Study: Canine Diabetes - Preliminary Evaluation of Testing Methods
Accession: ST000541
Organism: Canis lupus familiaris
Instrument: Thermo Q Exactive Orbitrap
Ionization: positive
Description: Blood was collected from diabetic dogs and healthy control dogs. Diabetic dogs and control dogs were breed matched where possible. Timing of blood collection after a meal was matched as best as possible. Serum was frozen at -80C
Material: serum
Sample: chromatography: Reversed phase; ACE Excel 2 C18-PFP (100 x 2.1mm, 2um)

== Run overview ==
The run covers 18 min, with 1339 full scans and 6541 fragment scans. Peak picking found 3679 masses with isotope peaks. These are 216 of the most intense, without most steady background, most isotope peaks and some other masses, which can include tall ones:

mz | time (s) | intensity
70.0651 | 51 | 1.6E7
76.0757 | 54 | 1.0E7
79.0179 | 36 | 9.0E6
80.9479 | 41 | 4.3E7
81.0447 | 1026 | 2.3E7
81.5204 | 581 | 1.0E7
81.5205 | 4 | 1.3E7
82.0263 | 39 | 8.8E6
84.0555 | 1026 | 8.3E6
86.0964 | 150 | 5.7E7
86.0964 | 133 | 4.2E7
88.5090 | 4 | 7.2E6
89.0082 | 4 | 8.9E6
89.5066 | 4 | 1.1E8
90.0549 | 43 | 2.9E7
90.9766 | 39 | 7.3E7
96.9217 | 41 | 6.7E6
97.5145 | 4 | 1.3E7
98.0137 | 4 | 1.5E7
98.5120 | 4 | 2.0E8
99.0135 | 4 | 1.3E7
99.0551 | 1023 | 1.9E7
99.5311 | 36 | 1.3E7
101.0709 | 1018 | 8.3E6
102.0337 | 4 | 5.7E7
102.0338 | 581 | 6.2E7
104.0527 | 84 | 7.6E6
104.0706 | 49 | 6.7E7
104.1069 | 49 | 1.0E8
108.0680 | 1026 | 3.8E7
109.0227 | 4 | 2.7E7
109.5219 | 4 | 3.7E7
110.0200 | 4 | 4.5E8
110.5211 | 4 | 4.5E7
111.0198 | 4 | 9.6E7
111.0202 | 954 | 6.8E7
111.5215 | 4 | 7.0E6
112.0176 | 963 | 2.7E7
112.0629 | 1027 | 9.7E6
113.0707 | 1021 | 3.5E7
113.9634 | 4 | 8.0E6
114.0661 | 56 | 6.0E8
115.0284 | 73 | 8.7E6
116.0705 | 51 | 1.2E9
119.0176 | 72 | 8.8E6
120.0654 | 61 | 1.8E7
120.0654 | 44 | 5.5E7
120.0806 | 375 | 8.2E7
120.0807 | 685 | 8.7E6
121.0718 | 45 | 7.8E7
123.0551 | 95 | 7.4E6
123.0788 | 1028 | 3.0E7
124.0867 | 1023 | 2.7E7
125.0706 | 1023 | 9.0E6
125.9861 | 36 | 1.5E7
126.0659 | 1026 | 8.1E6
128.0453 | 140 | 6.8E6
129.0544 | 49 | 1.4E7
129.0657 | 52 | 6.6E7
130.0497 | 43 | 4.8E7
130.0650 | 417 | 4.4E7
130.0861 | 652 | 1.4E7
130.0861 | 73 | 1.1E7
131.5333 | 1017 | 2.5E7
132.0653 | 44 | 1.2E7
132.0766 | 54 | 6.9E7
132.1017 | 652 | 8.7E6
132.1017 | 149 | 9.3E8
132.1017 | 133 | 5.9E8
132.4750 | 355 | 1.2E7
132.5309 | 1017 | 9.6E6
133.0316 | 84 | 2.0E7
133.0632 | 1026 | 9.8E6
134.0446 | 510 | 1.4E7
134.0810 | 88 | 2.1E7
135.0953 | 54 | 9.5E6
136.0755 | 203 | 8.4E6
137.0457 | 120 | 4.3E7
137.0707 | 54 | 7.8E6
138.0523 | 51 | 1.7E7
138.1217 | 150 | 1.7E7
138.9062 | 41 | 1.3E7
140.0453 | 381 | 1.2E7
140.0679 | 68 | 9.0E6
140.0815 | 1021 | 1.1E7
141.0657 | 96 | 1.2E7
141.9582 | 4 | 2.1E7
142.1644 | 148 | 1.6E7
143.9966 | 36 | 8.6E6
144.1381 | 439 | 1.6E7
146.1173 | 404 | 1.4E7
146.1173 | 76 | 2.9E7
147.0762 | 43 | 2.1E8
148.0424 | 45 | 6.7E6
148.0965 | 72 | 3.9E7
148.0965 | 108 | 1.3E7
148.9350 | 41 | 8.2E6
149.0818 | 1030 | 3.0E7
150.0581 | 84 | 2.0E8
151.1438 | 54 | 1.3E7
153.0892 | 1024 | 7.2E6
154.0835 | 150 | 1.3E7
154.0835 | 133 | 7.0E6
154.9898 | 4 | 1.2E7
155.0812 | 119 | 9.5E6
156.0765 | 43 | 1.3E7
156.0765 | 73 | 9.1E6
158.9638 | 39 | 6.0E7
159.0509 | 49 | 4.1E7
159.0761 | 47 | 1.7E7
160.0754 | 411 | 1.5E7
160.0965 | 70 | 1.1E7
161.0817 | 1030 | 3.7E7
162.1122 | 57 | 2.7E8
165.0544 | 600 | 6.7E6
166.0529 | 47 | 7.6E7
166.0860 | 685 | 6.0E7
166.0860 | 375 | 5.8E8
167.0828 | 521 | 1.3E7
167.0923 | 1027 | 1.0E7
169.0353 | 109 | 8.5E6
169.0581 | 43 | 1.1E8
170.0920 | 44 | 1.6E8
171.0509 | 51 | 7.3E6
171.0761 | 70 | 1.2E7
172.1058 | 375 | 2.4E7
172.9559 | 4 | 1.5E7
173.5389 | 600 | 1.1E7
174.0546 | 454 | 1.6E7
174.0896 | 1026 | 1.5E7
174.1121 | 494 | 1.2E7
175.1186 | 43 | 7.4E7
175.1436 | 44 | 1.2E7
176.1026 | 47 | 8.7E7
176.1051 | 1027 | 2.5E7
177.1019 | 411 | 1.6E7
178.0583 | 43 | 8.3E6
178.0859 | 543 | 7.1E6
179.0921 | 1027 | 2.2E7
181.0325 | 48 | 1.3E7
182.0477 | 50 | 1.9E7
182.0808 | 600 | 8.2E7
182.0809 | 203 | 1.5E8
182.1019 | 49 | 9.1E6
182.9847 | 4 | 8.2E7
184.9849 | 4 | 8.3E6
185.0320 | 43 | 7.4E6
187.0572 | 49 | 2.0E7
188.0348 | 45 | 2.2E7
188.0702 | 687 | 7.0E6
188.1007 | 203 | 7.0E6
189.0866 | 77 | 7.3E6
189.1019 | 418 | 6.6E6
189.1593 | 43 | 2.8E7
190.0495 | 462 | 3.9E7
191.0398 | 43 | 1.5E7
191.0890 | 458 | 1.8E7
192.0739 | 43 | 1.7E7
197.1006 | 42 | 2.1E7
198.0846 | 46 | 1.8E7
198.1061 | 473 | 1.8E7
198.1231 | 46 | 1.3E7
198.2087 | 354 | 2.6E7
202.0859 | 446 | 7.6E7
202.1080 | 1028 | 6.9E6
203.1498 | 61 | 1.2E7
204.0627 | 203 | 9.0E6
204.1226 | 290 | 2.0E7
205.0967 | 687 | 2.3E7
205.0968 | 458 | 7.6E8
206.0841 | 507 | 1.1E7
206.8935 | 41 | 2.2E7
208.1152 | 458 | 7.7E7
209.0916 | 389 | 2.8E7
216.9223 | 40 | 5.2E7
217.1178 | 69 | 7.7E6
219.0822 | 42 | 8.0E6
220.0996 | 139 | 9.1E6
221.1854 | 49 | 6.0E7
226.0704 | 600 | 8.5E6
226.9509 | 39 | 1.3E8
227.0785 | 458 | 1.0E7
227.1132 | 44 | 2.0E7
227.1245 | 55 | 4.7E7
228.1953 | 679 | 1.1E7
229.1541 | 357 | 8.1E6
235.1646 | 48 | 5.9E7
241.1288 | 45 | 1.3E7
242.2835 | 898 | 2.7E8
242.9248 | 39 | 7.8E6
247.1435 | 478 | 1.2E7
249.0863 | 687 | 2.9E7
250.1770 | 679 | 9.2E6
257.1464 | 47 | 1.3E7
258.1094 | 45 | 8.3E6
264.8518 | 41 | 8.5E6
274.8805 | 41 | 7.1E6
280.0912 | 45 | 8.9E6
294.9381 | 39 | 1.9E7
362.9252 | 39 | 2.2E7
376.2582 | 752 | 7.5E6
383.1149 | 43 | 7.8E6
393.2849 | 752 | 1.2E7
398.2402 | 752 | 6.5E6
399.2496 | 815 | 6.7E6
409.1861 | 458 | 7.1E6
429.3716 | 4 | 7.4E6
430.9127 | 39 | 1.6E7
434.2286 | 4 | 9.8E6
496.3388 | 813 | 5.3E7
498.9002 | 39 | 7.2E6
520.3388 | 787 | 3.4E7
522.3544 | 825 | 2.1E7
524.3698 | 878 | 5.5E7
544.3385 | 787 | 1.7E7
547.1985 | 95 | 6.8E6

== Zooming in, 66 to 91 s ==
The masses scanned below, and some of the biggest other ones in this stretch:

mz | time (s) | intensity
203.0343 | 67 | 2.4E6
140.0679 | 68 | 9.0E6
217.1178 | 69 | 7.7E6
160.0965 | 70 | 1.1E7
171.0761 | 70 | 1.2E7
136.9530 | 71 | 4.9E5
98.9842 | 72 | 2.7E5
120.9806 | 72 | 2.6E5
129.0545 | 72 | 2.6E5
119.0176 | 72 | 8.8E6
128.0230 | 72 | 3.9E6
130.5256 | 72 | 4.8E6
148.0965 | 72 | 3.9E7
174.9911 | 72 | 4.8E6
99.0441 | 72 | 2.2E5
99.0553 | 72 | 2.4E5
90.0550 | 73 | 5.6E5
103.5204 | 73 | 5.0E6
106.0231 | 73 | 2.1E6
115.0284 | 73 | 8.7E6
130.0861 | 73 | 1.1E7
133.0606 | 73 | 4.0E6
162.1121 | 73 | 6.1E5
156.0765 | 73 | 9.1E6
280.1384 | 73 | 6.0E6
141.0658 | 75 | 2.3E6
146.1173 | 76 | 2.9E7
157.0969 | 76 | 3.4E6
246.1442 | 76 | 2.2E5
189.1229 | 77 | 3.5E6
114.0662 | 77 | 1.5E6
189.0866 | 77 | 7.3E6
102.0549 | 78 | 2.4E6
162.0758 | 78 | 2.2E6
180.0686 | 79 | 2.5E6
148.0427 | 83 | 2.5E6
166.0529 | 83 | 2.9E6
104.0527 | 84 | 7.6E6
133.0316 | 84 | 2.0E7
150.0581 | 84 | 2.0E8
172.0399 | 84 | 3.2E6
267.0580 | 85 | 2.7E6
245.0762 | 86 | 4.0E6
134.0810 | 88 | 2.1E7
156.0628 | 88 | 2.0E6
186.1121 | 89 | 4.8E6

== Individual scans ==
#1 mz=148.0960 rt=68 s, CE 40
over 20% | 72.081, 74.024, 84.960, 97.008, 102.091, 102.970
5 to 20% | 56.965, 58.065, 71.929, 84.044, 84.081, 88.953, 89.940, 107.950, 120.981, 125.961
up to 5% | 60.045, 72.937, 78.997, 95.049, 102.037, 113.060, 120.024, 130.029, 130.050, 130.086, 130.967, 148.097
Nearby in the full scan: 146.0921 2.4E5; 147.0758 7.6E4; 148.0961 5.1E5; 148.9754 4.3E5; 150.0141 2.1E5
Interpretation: Mass differences fit CH2O2 to 102.091, CH2O2 + H2O to 84.081. Peaks explained: 102.091 C5H12NO+, 74.024 C2H4NO2+. Ion formula probably C6H14NO3+. Some main peaks are unassigned, so the spectrum may be mixed.

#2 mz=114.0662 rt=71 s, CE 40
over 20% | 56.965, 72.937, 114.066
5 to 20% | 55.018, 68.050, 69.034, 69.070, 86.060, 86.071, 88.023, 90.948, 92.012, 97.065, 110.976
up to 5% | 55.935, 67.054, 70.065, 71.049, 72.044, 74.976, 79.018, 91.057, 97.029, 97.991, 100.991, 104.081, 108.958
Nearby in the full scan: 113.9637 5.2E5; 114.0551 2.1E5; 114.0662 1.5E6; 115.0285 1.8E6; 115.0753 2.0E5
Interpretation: Mass differences fit CO to 86.071. Ion formula probably C4H8N3O+. A better scan would help confirm this.

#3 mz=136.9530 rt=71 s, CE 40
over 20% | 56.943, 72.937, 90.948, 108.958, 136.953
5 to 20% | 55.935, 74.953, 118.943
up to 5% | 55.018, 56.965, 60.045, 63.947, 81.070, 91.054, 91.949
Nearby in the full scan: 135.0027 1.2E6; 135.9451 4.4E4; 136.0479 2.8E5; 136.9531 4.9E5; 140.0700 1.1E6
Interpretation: Likely inorganic or metal-containing ion. Estimated probability 0.80.

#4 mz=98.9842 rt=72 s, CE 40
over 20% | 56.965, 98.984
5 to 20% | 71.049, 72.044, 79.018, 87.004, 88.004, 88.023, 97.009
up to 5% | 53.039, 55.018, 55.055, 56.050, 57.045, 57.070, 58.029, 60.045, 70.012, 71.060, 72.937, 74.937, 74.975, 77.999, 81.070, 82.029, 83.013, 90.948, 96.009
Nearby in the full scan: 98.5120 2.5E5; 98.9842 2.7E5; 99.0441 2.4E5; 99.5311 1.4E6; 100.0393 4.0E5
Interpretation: Ion formula probably C2H4KO2+. This spectrum alone may not be enough to confirm it. The spectrum may be mixed.

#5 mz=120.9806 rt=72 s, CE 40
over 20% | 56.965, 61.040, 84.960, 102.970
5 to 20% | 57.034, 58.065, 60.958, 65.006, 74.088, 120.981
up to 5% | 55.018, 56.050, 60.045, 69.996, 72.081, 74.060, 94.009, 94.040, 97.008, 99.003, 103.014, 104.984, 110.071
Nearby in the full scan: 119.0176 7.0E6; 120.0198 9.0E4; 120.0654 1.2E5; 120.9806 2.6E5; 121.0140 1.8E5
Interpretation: Likely inorganic or metal-containing ion. Estimated probability 0.80. The spectrum may be mixed.

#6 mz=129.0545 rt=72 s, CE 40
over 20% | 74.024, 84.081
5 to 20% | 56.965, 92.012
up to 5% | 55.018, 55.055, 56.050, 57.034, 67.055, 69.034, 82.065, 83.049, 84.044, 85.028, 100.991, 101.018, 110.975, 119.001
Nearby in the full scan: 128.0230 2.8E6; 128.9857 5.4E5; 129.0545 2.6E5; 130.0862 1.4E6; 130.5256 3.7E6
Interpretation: Not annotated. The spectrum may be mixed.

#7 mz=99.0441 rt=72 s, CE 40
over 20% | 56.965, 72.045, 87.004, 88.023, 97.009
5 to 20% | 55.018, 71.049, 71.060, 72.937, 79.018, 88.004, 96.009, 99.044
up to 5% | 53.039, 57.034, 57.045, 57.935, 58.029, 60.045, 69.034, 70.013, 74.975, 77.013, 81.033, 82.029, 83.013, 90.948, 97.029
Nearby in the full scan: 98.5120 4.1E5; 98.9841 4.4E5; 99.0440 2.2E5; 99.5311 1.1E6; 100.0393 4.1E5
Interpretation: Ion formula probably C5H7O2+. Possibly formed in the source. The spectrum may be mixed.

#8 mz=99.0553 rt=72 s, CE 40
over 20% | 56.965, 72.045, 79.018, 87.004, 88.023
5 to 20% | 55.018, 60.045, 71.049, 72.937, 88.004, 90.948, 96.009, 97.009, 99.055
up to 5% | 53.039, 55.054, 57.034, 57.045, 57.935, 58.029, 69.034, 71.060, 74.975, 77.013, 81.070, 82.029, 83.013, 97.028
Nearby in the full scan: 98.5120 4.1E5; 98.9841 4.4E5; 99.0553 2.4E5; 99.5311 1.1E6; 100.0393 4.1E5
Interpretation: Ion formula probably C4H7N2O+. This spectrum alone may not be enough to confirm it. The spectrum may be mixed.

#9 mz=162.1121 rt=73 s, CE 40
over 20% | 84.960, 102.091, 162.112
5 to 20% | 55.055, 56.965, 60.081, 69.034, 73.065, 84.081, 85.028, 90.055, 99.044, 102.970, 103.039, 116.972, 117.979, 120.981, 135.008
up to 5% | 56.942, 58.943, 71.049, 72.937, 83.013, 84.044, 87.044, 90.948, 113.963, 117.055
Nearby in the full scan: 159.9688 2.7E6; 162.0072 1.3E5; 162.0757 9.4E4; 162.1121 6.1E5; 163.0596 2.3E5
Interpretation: Mass differences fit C3H9N to 103.039, C2H4O2 to 102.091. Composition C7H16NO3+; not identified further. A better scan would help confirm this. Some main peaks are unassigned, so the spectrum may be mixed.

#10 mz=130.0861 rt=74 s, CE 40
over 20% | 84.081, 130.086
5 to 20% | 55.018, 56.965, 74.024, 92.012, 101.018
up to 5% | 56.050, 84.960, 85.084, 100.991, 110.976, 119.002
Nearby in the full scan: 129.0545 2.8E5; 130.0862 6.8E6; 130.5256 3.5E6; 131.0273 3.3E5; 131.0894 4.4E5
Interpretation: Fragment formulas: 84.081 C5H10N+, 74.024 C2H4NO2+. Composition C6H12NO2+; not identified further. Estimated probability 1.00. Class: Carboxylic acids and derivatives.

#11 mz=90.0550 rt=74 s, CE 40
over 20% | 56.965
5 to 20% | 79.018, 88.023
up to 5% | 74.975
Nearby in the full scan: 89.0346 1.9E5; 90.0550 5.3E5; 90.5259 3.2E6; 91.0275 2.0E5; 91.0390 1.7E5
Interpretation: Ion formula probably C3H8NO2+. Some main peaks are unassigned, so the spectrum may be mixed. The spectrum may be mixed.

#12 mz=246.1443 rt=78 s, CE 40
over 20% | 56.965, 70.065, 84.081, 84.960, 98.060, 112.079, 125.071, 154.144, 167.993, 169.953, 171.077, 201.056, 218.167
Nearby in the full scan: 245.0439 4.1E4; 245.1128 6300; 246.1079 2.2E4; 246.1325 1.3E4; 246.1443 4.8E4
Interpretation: Ion formula probably C10H20N3O4+. Estimated probability 0.74.

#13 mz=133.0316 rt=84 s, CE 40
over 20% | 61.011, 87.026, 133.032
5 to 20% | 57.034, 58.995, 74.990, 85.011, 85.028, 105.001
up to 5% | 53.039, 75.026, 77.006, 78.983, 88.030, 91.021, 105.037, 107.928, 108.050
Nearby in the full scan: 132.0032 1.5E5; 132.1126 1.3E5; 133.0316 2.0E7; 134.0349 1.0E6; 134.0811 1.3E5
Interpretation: Peaks explained: 87.026 C4H7S+, 61.011 C2H5S+, 58.995 C2H3S+. Composition C5H9O2S+; not identified further. Estimated probability 1.00. Class: Lactones.

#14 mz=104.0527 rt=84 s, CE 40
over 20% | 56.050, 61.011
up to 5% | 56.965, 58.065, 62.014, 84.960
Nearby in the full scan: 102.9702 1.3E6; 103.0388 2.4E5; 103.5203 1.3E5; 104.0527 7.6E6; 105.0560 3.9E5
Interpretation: Peaks explained: 61.011 C2H5S+, 56.050 C3H6N+. Composition C4H10NS+; not identified further. Possibly formed in the source. Estimated probability 1.00.

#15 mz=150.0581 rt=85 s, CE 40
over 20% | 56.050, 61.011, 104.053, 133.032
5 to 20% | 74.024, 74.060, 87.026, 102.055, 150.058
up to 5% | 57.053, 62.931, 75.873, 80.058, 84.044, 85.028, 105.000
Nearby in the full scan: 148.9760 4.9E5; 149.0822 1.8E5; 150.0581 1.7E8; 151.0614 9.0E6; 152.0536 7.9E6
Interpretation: Neutral losses: H3N (ammonia) to 133.032, CH2O2 (formic acid (or H2O + CO)) to 104.053. [M+H]+, C5H11NO2S, CSCCC(N)C(=O)O, Methionine [level 2]. (Organic acids and derivatives > Carboxylic acids and derivatives)

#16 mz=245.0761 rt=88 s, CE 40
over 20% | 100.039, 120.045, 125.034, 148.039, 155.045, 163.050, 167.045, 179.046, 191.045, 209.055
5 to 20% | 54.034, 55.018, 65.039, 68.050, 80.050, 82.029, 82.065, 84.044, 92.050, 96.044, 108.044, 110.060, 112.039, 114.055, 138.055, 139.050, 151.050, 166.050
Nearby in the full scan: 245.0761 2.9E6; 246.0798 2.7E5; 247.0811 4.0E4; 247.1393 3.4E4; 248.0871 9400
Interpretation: Fragments: 209.055 C9H9N2O4+, 191.045 C9H7N2O3+, 163.050 C8H7N2O2+, 155.045 C6H7N2O3+, 125.034 C5H5N2O2+, 100.039 C4H6NO2+. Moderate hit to Pseudouridine, OCC1OC(c2cnc(O)nc2O)C(O)C1O; C9H12N2O6 as [M+H]+. The formula is firmer than the structure. Belongs to Nucleosides, nucleotides, and analogues / Nucleoside and nucleotide analogues.

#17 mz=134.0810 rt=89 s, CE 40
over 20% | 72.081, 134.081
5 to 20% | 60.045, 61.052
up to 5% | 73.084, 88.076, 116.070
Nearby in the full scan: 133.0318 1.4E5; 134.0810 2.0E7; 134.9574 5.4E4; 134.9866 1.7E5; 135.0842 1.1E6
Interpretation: Fragments: 72.081 C4H10N+, 60.045 C2H6NO+. Ion C5H12NO3+, likely [M+H]+ of C5H11NO3; structure open. Estimated probability 0.87.

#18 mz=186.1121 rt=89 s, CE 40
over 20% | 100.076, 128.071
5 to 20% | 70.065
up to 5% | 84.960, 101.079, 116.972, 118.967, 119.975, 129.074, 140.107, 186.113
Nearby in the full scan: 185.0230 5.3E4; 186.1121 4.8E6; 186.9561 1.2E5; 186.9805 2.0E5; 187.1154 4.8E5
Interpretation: Assigned ions: 128.071 C6H10NO2+, 100.076 C5H10NO+. Ion C9H16NO3+, likely [M+H]+ of C9H15NO3; structure open. Estimated probability 1.00. Class: Carboxylic acids and derivatives.
Chance of each structure for C9H15NO3 [M+H]+:
  CC(=O)CCN1CCCC1C(=O)O (in silico): 0.18
  other: 0.82

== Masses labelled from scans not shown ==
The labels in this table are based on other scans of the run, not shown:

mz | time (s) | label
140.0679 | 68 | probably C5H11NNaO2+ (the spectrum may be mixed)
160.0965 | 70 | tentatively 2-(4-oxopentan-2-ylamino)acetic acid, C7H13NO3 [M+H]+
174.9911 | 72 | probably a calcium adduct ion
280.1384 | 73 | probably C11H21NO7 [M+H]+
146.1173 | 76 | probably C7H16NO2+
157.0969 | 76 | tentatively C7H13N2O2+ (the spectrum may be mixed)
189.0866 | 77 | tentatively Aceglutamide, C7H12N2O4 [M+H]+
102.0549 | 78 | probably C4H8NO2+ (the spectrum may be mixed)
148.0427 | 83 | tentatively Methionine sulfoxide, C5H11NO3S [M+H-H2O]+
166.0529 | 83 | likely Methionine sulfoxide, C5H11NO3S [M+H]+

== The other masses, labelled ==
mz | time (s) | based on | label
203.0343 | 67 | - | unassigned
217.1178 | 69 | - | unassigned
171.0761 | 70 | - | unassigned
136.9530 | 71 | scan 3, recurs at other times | probably an inorganic or metal-containing ion (perhaps background, or a peak's tail)
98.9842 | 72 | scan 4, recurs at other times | tentatively C2H4KO2+ (the spectrum may be mixed) (perhaps background, or a peak's tail)
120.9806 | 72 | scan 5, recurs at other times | probably an inorganic or metal-containing ion (perhaps background, or a peak's tail)
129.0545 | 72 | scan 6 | unassigned
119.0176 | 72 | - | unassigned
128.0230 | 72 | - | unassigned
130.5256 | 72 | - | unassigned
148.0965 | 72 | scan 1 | tentatively C6H14NO3+ (the spectrum may be mixed)
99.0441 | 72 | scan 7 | tentatively C5H7O2+ (the spectrum may be mixed)
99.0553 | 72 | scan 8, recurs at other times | tentatively C4H7N2O+ (the spectrum may be mixed) (perhaps background, or a peak's tail)
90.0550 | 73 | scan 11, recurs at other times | tentatively C3H8NO2+ (the spectrum may be mixed) (perhaps background, or a peak's tail)
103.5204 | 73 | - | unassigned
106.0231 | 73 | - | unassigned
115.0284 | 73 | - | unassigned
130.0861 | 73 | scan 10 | C6H12NO2+
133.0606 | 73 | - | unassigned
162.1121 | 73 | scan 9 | probably C7H16NO3+ (the spectrum may be mixed)
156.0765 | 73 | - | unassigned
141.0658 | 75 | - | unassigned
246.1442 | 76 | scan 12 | tentatively C10H20N3O4+
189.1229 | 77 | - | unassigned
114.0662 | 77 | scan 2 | tentatively C4H8N3O+
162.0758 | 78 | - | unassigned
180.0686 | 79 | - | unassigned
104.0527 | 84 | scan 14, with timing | C4H10NS+, probably an in-source fragment of the molecule that gives 150.0581 (putatively Methionine)
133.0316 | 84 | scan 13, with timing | probably [M+H-NH3]+ of the molecule that gives 150.0581 (putatively Methionine)
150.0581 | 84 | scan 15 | putatively Methionine, C5H11NO2S [M+H]+
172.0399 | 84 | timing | probably [M+Na]+ of the molecule that gives 150.0581 (putatively Methionine)
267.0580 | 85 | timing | probably [M+Na]+ of the molecule that gives 245.0762 (tentatively Pseudouridine or an isomer)
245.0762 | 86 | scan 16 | tentatively Pseudouridine or an isomer, C9H12N2O6 [M+H]+
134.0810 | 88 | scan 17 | probably C5H11NO3 [M+H]+
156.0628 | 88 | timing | probably [M+Na]+ of the molecule that gives 134.0810 (C5H11NO3)
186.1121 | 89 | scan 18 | probably C9H15NO3 [M+H]+

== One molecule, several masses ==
- At 84 s, 4 masses probably come from one molecule, putatively Methionine (C5H11NO2S): 150.0581 [M+H]+, 172.0399 [M+Na]+, 133.0316 [M+H-NH3]+ and 104.0527 fragment.
- At 86 s, 2 masses probably come from one molecule, tentatively Pseudouridine or an isomer (C9H12N2O6): 245.0762 [M+H]+ and 267.0580 [M+Na]+.
- At 88 s, 2 masses probably come from one molecule, C5H11NO3: 134.0810 [M+H]+ and 156.0628 [M+Na]+.